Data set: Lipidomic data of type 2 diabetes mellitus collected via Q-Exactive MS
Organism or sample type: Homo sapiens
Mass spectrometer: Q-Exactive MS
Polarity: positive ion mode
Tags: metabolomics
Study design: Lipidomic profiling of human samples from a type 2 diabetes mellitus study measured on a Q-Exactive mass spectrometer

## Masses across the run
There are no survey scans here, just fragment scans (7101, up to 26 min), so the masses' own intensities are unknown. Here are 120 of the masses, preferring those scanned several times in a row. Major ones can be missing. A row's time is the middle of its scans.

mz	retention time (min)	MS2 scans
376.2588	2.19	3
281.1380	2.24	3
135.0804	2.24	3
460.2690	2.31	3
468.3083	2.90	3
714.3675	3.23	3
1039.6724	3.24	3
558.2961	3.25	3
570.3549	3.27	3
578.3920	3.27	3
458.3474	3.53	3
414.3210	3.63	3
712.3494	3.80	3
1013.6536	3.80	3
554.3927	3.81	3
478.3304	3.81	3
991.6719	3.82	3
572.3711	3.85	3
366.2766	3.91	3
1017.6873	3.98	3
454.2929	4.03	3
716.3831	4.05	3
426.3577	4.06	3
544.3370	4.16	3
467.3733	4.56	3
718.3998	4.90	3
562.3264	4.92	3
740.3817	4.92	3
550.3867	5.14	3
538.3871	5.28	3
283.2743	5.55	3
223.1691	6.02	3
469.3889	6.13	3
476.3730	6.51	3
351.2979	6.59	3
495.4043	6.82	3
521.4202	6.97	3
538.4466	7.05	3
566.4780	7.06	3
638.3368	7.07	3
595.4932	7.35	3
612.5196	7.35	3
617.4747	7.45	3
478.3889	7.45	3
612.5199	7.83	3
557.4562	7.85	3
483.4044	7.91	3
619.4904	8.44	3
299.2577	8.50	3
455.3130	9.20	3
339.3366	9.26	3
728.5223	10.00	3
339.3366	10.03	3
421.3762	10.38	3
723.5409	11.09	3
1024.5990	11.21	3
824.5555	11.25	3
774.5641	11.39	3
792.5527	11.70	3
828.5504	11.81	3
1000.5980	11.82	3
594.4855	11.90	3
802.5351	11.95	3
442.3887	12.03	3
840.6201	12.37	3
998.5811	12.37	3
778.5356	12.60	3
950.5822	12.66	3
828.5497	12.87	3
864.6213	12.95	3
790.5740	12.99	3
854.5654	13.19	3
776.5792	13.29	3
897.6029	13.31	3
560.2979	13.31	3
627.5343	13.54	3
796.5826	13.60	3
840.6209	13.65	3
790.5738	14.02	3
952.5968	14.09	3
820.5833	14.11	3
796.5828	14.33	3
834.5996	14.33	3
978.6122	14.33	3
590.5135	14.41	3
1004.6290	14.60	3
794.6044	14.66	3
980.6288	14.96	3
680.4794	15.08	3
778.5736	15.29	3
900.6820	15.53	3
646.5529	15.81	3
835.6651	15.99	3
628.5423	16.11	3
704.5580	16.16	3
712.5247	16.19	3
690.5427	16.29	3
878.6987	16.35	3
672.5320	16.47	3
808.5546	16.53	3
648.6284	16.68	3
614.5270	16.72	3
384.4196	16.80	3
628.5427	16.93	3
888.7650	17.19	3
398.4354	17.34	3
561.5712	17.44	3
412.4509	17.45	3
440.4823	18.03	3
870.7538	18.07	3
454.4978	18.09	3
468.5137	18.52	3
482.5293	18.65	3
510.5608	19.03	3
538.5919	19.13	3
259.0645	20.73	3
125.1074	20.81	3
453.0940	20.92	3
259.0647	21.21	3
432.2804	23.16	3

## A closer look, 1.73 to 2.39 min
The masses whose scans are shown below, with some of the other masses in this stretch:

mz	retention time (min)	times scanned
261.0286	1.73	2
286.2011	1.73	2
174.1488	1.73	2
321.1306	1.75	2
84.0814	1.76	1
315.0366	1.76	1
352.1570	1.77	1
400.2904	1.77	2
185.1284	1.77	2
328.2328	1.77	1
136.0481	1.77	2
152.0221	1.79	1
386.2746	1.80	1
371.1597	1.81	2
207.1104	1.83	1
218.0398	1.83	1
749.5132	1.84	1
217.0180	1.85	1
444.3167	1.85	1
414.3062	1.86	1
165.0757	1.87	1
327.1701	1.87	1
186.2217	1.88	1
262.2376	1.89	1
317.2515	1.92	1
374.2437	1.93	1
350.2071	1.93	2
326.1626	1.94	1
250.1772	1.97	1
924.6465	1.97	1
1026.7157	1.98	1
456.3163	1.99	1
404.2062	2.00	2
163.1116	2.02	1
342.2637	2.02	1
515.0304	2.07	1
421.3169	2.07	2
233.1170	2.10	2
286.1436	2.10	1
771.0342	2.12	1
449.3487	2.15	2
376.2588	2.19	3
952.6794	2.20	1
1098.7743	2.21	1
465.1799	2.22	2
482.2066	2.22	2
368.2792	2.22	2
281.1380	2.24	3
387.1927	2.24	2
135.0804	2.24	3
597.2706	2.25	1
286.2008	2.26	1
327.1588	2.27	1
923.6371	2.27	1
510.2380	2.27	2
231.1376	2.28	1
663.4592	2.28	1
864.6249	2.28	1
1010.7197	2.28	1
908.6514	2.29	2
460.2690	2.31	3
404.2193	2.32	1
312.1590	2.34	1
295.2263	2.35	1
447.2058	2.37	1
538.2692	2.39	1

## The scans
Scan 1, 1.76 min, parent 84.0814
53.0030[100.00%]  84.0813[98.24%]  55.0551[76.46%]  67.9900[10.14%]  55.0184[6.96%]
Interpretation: Best ion formula, uncertain: C5H10N+.

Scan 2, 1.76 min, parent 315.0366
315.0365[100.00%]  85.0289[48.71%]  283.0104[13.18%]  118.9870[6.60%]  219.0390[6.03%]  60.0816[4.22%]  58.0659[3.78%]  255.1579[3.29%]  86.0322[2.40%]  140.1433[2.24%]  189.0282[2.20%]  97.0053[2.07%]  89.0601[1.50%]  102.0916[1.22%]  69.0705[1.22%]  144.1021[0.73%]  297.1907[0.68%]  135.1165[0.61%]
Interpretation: Likely formula C7H18O8P2 ([M+Na]+, ion C7H18NaO8P2+).
Fragment ions:
- 85.0289 C4H5O2+
- 118.9870 CH5NaO3P+
- 219.0390 C6H13NaO5P+ loss of CH5O3P
- 315.0365 C7H18NaO8P2+ (precursor)

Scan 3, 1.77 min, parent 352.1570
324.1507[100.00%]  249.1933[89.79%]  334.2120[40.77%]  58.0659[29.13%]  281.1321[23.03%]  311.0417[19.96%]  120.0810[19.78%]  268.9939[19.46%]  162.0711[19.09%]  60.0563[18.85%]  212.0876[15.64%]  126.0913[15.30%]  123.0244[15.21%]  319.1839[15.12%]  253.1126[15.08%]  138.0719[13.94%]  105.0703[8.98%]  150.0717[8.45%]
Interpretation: Small ions: 126.0913 C7H12NO+, 120.0810 C8H10N+, 105.0703 C8H9+. No formula scored well. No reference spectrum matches.

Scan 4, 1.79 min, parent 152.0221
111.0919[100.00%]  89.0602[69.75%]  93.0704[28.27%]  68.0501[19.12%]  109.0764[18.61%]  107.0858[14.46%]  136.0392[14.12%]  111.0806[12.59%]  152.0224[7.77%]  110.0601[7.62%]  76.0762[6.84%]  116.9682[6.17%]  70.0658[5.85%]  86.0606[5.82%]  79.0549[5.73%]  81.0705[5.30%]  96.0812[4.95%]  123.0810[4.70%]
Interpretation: Small ions: 89.0602 C4H9O2+. No formula scored well. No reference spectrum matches.

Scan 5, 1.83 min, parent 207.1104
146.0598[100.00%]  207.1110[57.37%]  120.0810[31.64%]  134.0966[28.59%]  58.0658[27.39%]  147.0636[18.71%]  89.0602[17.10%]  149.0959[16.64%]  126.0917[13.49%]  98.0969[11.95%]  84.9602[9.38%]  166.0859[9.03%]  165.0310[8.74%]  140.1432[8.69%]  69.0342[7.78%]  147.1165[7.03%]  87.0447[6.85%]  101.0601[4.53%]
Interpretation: Composition C9H16N2NaO2+; not identified further. Another ion of the same compound would help confirm this.

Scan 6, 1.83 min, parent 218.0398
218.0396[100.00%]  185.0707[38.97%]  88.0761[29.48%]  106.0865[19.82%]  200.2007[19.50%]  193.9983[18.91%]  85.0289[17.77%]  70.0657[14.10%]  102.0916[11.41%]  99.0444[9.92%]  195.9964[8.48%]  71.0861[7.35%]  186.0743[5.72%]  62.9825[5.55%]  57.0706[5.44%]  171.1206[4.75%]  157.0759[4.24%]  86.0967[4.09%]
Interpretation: No formula scored well. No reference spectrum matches.

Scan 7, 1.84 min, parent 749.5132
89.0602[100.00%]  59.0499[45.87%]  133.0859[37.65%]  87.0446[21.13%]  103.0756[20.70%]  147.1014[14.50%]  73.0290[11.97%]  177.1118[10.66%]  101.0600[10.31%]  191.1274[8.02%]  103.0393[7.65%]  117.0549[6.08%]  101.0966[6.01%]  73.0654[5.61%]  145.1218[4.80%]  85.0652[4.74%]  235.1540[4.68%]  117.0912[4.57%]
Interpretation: Small ions: 133.0859 C6H13O3+, 117.0549 C5H9O3+, 103.0756 C5H11O2+, 103.0393 C4H7O3+, 101.0966 C6H13O+, 101.0600 C5H9O2+, 89.0602 C4H9O2+, 87.0446 C4H7O2+, 73.0654 C4H9O+, 73.0290 C3H5O2+. No formula scored well. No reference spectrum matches.

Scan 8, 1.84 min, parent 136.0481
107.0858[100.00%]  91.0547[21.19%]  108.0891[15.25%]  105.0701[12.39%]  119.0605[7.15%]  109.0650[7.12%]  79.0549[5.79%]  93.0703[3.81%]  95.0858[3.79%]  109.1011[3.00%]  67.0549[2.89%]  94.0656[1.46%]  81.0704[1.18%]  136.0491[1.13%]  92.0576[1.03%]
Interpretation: Best ion formula, uncertain: C4H7N3NaO+. A better scan would help confirm this. Some main peaks are unassigned, so the spectrum may be mixed.

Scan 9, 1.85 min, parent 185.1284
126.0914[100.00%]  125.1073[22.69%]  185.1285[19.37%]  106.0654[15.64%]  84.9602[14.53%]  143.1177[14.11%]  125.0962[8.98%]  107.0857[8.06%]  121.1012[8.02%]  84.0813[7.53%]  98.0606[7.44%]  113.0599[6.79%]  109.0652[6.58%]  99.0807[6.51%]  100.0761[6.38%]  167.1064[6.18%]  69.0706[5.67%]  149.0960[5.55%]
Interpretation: Likely formula C9H16N2O2 ([M+H]+, ion C9H17N2O2+). A better scan would help confirm this.
Fragment ions:
- 69.0706 C5H9+
- 84.0813 C5H10N+
- 98.0606 C5H8NO+ loss of C4H9NO
- 99.0807 C6H11O+ loss of C3H6N2O
- 100.0761 C5H10NO+ loss of C4H7NO
- 106.0654 C7H8N+
- 107.0857 C8H11+ loss of CH6N2O2
- 109.0652 C7H9O+ loss of C2H8N2O
- 113.0599 C6H9O2+ loss of C3H8N2
- 125.0962 C8H13O+ loss of CH4N2O
- 125.1073 C7H13N2+ loss of C2H4O2
- 126.0914 C7H12NO+ loss of C2H5NO
- 143.1177 C7H15N2O+ loss of C2H2O
- 185.1285 C9H17N2O2+ (precursor)
Candidates for C9H16N2O2 [M+H]+, with the chance of each:
- N-[3-(2-oxopyrrolidin-1-yl)propyl]acetamide, CC(=O)NCCCN1CCCC1=O: 0.40
- other: 0.60

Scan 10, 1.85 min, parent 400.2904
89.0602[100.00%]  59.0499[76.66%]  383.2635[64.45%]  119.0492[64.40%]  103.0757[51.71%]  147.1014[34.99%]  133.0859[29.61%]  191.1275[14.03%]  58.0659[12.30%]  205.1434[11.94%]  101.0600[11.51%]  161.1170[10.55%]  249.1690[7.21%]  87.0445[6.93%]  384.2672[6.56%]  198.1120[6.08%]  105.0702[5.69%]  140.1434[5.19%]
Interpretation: Likely formula C18H38O8 ([M+NH4]+, ion C18H42NO8+). Class: Organooxygen compounds.
Fragment ions:
- 59.0499 C3H7O+
- 87.0445 C4H7O2+
- 89.0602 C4H9O2+
- 101.0600 C5H9O2+
- 103.0757 C5H11O2+
- 105.0702 C8H9+
- 119.0492 C8H7O+
- 133.0859 C6H13O3+
- 147.1014 C7H15O3+
- 161.1170 C8H17O3+
- 191.1275 C9H19O4+
- 198.1120 C10H16NO3+
- 205.1434 C10H21O4+

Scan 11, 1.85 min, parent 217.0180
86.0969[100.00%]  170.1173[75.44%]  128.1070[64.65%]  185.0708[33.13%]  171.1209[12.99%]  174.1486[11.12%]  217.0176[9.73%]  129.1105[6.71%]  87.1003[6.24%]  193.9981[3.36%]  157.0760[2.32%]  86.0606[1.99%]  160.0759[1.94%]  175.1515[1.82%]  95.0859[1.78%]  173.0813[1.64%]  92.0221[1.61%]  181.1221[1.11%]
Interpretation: No formula scored well. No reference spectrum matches.

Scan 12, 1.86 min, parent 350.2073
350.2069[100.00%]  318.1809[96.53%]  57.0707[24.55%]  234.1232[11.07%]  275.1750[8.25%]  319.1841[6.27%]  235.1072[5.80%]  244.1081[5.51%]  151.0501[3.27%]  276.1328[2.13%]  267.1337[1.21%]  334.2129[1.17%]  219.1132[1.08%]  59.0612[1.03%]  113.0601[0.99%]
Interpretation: Likely formula C18H27N3O4 ([M+H]+, ion C18H28N3O4+).

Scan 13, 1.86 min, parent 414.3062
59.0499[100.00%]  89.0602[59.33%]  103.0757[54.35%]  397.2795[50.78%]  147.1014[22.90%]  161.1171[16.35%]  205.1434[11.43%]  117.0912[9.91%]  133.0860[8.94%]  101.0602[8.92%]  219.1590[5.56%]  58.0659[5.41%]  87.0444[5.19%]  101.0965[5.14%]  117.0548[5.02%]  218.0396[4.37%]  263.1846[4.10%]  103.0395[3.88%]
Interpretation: Likely formula C19H40O8 ([M+NH4]+, ion C19H44NO8+). Class: Organooxygen compounds.
Fragment ions:
- 59.0499 C3H7O+
- 87.0444 C4H7O2+
- 89.0602 C4H9O2+
- 101.0602 C5H9O2+
- 101.0965 C6H13O+
- 103.0757 C5H11O2+
- 117.0548 C5H9O3+
- 117.0912 C6H13O2+
- 133.0860 C6H13O3+
- 147.1014 C7H15O3+
- 161.1171 C8H17O3+
- 205.1434 C10H21O4+
- 219.1590 C11H23O4+
- 397.2795 C19H41O8+ loss of NH3
Candidates for C19H40O8 [M+NH4]+, with the chance of each:
- CCCCOCCOCCOCCOCCOCCOCCOCCOC: 0.23
- other: 0.77

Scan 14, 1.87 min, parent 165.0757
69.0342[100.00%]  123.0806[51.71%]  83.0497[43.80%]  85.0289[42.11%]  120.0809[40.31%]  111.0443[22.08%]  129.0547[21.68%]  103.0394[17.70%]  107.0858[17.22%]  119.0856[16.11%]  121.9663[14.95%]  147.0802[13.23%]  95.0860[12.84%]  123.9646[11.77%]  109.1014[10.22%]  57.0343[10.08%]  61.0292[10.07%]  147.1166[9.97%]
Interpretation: Precursor loses 2 H2O to 129.0547, 3 H2O to 111.0443. Small ions: 103.0394 C4H7O3+, 95.0860 C7H11+. No formula scored well. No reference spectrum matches.

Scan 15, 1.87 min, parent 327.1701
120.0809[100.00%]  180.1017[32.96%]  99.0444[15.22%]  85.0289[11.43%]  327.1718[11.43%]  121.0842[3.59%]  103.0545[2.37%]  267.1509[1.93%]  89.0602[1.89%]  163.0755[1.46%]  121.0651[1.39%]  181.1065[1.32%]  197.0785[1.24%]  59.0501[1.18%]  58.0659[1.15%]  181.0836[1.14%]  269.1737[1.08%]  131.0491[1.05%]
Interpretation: [M+H]+ of C19H22N2O3; probably COC(=O)C(Cc1ccccc1)NC(=O)C(N)Cc1ccccc1 or a near isomer. Class: Carboxylic acids and derivatives.
Fragment ions:
- 85.0289 C4H5O2+
- 99.0444 C5H7O2+
- 120.0809 C8H10N+
- 180.1017 C10H14NO2+
- 327.1718 C19H23N2O3+ (precursor)

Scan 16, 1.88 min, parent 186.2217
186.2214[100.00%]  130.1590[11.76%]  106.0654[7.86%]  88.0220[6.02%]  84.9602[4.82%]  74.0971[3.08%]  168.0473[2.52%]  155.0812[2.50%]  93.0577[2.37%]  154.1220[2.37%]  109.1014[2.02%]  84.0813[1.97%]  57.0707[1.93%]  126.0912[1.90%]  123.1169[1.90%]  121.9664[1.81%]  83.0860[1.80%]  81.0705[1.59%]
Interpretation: Composition C12H28N+; not identified further.

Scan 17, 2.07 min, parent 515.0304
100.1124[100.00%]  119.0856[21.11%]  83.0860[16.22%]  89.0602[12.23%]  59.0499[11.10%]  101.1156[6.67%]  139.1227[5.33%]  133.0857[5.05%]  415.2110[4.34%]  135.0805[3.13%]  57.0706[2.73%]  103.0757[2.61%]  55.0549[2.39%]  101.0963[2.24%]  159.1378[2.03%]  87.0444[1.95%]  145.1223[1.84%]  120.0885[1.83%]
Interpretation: Small ions: 119.0856 C9H11+, 100.1124 C6H14N+, 89.0602 C4H9O2+, 83.0860 C6H11+. No formula scored well. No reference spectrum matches.

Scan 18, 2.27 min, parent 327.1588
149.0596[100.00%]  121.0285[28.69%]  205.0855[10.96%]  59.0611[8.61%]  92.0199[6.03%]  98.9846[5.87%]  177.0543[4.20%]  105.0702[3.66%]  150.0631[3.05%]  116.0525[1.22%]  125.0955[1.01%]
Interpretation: Likely formula C20H22O4 ([M+H]+, ion C20H23O4+).
Fragment ions:
- 121.0285 C7H5O2+
- 149.0596 C9H9O2+
- 177.0543 C10H9O3+
- 205.0855 C12H13O3+
Candidates for C20H22O4 [M+H]+, with the chance of each:
- CCOc1ccc(C(=O)CCC(=O)c2ccc(OCC)cc2)cc1 (in silico): 0.21
- other: 0.79

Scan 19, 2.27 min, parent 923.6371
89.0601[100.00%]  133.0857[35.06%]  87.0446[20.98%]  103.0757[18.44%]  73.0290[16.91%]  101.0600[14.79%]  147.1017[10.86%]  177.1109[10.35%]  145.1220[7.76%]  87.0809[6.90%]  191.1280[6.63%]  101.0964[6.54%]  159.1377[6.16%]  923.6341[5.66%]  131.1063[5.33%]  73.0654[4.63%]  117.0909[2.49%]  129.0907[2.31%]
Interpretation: Small ions: 147.1017 C7H15O3+, 103.0757 C5H11O2+, 101.0964 C6H13O+, 101.0600 C5H9O2+, 89.0601 C4H9O2+, 87.0809 C5H11O+, 87.0446 C4H7O2+, 73.0290 C3H5O2+. No formula scored well. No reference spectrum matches.

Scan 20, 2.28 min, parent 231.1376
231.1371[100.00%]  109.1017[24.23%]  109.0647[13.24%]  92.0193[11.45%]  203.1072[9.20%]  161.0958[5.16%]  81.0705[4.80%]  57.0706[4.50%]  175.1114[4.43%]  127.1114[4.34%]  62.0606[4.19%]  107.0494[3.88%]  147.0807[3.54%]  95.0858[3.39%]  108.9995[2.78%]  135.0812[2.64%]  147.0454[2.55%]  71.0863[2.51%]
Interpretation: Precursor loses C2H4 to 203.1072. Small ions: 135.0812 C9H11O+, 109.1017 C8H13+, 109.0647 C7H9O+, 107.0494 C7H7O+, 95.0858 C7H11+, 81.0705 C6H9+, 57.0706 C4H9+. No formula scored well. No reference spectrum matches.

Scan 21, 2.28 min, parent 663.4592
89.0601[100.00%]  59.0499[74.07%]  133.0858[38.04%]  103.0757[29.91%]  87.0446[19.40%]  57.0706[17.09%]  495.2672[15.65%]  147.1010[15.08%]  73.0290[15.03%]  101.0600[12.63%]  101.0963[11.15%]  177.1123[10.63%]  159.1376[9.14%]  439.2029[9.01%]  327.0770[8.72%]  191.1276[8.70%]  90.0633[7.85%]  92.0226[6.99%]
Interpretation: Small ions: 133.0858 C6H13O3+, 103.0757 C5H11O2+, 101.0963 C6H13O+, 101.0600 C5H9O2+, 89.0601 C4H9O2+, 87.0446 C4H7O2+, 73.0290 C3H5O2+. No formula scored well. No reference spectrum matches.

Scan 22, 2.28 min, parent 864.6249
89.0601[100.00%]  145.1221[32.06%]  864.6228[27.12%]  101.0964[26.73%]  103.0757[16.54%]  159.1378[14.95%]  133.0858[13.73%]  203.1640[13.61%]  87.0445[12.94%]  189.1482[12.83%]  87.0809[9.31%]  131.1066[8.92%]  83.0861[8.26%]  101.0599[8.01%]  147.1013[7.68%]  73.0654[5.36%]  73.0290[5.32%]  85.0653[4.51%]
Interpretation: Small ions: 133.0858 C6H13O3+, 131.1066 C7H15O2+, 103.0757 C5H11O2+, 101.0964 C6H13O+, 101.0599 C5H9O2+, 89.0601 C4H9O2+, 87.0809 C5H11O+, 87.0445 C4H7O2+, 83.0861 C6H11+, 73.0654 C4H9O+, 73.0290 C3H5O2+. No formula scored well. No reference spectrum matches.

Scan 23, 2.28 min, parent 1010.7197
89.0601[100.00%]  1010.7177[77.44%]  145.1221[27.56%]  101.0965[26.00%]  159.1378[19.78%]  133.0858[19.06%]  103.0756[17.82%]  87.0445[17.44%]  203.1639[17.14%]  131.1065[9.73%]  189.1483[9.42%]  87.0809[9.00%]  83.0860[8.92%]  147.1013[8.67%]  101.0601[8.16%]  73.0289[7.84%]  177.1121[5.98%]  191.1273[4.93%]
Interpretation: Small ions: 133.0858 C6H13O3+, 103.0756 C5H11O2+, 101.0965 C6H13O+, 101.0601 C5H9O2+, 89.0601 C4H9O2+, 87.0809 C5H11O+, 87.0445 C4H7O2+, 83.0860 C6H11+, 73.0289 C3H5O2+. No formula scored well. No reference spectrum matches.

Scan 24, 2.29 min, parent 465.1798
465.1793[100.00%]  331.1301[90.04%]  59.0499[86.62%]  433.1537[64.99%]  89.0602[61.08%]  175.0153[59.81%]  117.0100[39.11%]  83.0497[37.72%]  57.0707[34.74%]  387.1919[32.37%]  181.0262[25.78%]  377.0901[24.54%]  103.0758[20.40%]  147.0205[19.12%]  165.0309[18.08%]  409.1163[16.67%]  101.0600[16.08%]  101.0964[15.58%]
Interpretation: Best ion formula, uncertain: C20H35O8P2+. Another ion of the same compound would help confirm this.
Fragment ions:
- 57.0707 C4H9+
- 59.0499 C3H7O+
- 83.0497 C5H7O+
- 89.0602 C4H9O2+
- 101.0600 C5H9O2+
- 101.0964 C6H13O+
- 103.0758 C5H11O2+
- 147.0205 C5H8O3P+
- 165.0309 C5H10O4P+
- 175.0153 C6H8O4P+
- 181.0262 C5H10O5P+
- 433.1537 C19H31O7P2+ loss of CH4O
- 465.1793 C20H35O8P2+ (precursor)

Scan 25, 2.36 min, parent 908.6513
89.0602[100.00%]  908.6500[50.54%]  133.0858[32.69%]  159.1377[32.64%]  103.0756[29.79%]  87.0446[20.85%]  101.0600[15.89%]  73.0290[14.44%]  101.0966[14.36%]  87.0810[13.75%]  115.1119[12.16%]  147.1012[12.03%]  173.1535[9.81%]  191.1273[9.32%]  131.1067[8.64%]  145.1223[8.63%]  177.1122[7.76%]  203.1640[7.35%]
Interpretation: Small ions: 145.1223 C8H17O2+, 133.0858 C6H13O3+, 131.1067 C7H15O2+, 115.1119 C7H15O+, 103.0756 C5H11O2+, 101.0966 C6H13O+, 101.0600 C5H9O2+, 89.0602 C4H9O2+, 87.0810 C5H11O+, 87.0446 C4H7O2+, 73.0290 C3H5O2+. No formula scored well. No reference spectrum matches.

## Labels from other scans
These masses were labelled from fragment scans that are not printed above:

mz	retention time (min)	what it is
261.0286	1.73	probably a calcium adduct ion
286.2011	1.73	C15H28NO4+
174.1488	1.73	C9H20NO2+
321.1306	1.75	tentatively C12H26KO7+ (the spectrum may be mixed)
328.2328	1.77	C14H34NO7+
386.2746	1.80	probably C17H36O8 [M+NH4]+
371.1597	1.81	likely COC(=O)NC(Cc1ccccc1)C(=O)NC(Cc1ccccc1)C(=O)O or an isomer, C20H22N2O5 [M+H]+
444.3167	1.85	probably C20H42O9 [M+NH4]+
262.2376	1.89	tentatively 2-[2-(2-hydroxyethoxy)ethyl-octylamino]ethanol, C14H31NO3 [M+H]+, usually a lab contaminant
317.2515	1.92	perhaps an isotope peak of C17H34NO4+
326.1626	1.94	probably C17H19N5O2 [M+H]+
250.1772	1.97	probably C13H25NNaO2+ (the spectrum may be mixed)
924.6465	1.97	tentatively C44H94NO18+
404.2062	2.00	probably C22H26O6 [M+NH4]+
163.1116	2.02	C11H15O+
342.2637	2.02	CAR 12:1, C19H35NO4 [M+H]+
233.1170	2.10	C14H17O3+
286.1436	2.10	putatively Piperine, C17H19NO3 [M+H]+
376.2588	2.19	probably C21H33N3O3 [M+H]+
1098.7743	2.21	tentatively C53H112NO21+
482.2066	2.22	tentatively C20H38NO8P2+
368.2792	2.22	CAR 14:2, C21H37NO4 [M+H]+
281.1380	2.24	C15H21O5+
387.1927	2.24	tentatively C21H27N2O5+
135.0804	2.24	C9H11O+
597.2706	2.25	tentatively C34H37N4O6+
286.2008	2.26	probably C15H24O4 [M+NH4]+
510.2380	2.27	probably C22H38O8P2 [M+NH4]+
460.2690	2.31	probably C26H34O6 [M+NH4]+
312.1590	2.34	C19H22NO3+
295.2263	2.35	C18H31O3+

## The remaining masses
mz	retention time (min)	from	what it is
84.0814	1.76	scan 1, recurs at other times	tentatively C5H10N+ (perhaps background, or a peak's tail)
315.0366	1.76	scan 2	probably C7H18O8P2 [M+Na]+
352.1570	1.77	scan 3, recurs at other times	unassigned (perhaps background, or a peak's tail)
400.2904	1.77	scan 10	probably C18H38O8 [M+NH4]+
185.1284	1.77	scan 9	probably C9H16N2O2 [M+H]+
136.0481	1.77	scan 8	tentatively C4H7N3NaO+ (the spectrum may be mixed)
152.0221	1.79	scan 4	unassigned
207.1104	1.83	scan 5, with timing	probably [M+Na]+ of the molecule that gives 185.1284 (C9H16N2O2)
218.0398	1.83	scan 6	unassigned
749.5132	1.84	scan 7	unassigned
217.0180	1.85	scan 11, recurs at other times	unassigned (perhaps background, or a peak's tail)
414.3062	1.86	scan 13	probably C19H40O8 [M+NH4]+
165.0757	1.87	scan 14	unassigned
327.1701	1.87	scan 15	likely COC(=O)C(Cc1ccccc1)NC(=O)C(N)Cc1ccccc1 or an isomer, C19H22N2O3 [M+H]+
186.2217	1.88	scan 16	probably C12H28N+
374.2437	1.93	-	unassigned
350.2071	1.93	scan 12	probably C18H27N3O4 [M+H]+
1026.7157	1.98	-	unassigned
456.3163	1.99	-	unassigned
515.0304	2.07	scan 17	unassigned
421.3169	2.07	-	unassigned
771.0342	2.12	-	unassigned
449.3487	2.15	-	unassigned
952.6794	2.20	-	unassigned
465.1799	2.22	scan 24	tentatively C20H35O8P2+
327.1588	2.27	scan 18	probably C20H22O4 [M+H]+
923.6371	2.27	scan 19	unassigned
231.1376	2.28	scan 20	unassigned
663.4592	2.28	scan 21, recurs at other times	unassigned (perhaps background, or a peak's tail)
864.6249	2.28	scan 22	unassigned
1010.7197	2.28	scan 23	unassigned
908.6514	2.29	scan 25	unassigned
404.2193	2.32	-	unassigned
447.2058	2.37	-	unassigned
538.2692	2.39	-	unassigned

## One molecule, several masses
- At 1.77 min, 2 masses probably come from one molecule, C9H16N2O2: 185.1284 [M+H]+ and 207.1104 [M+Na]+.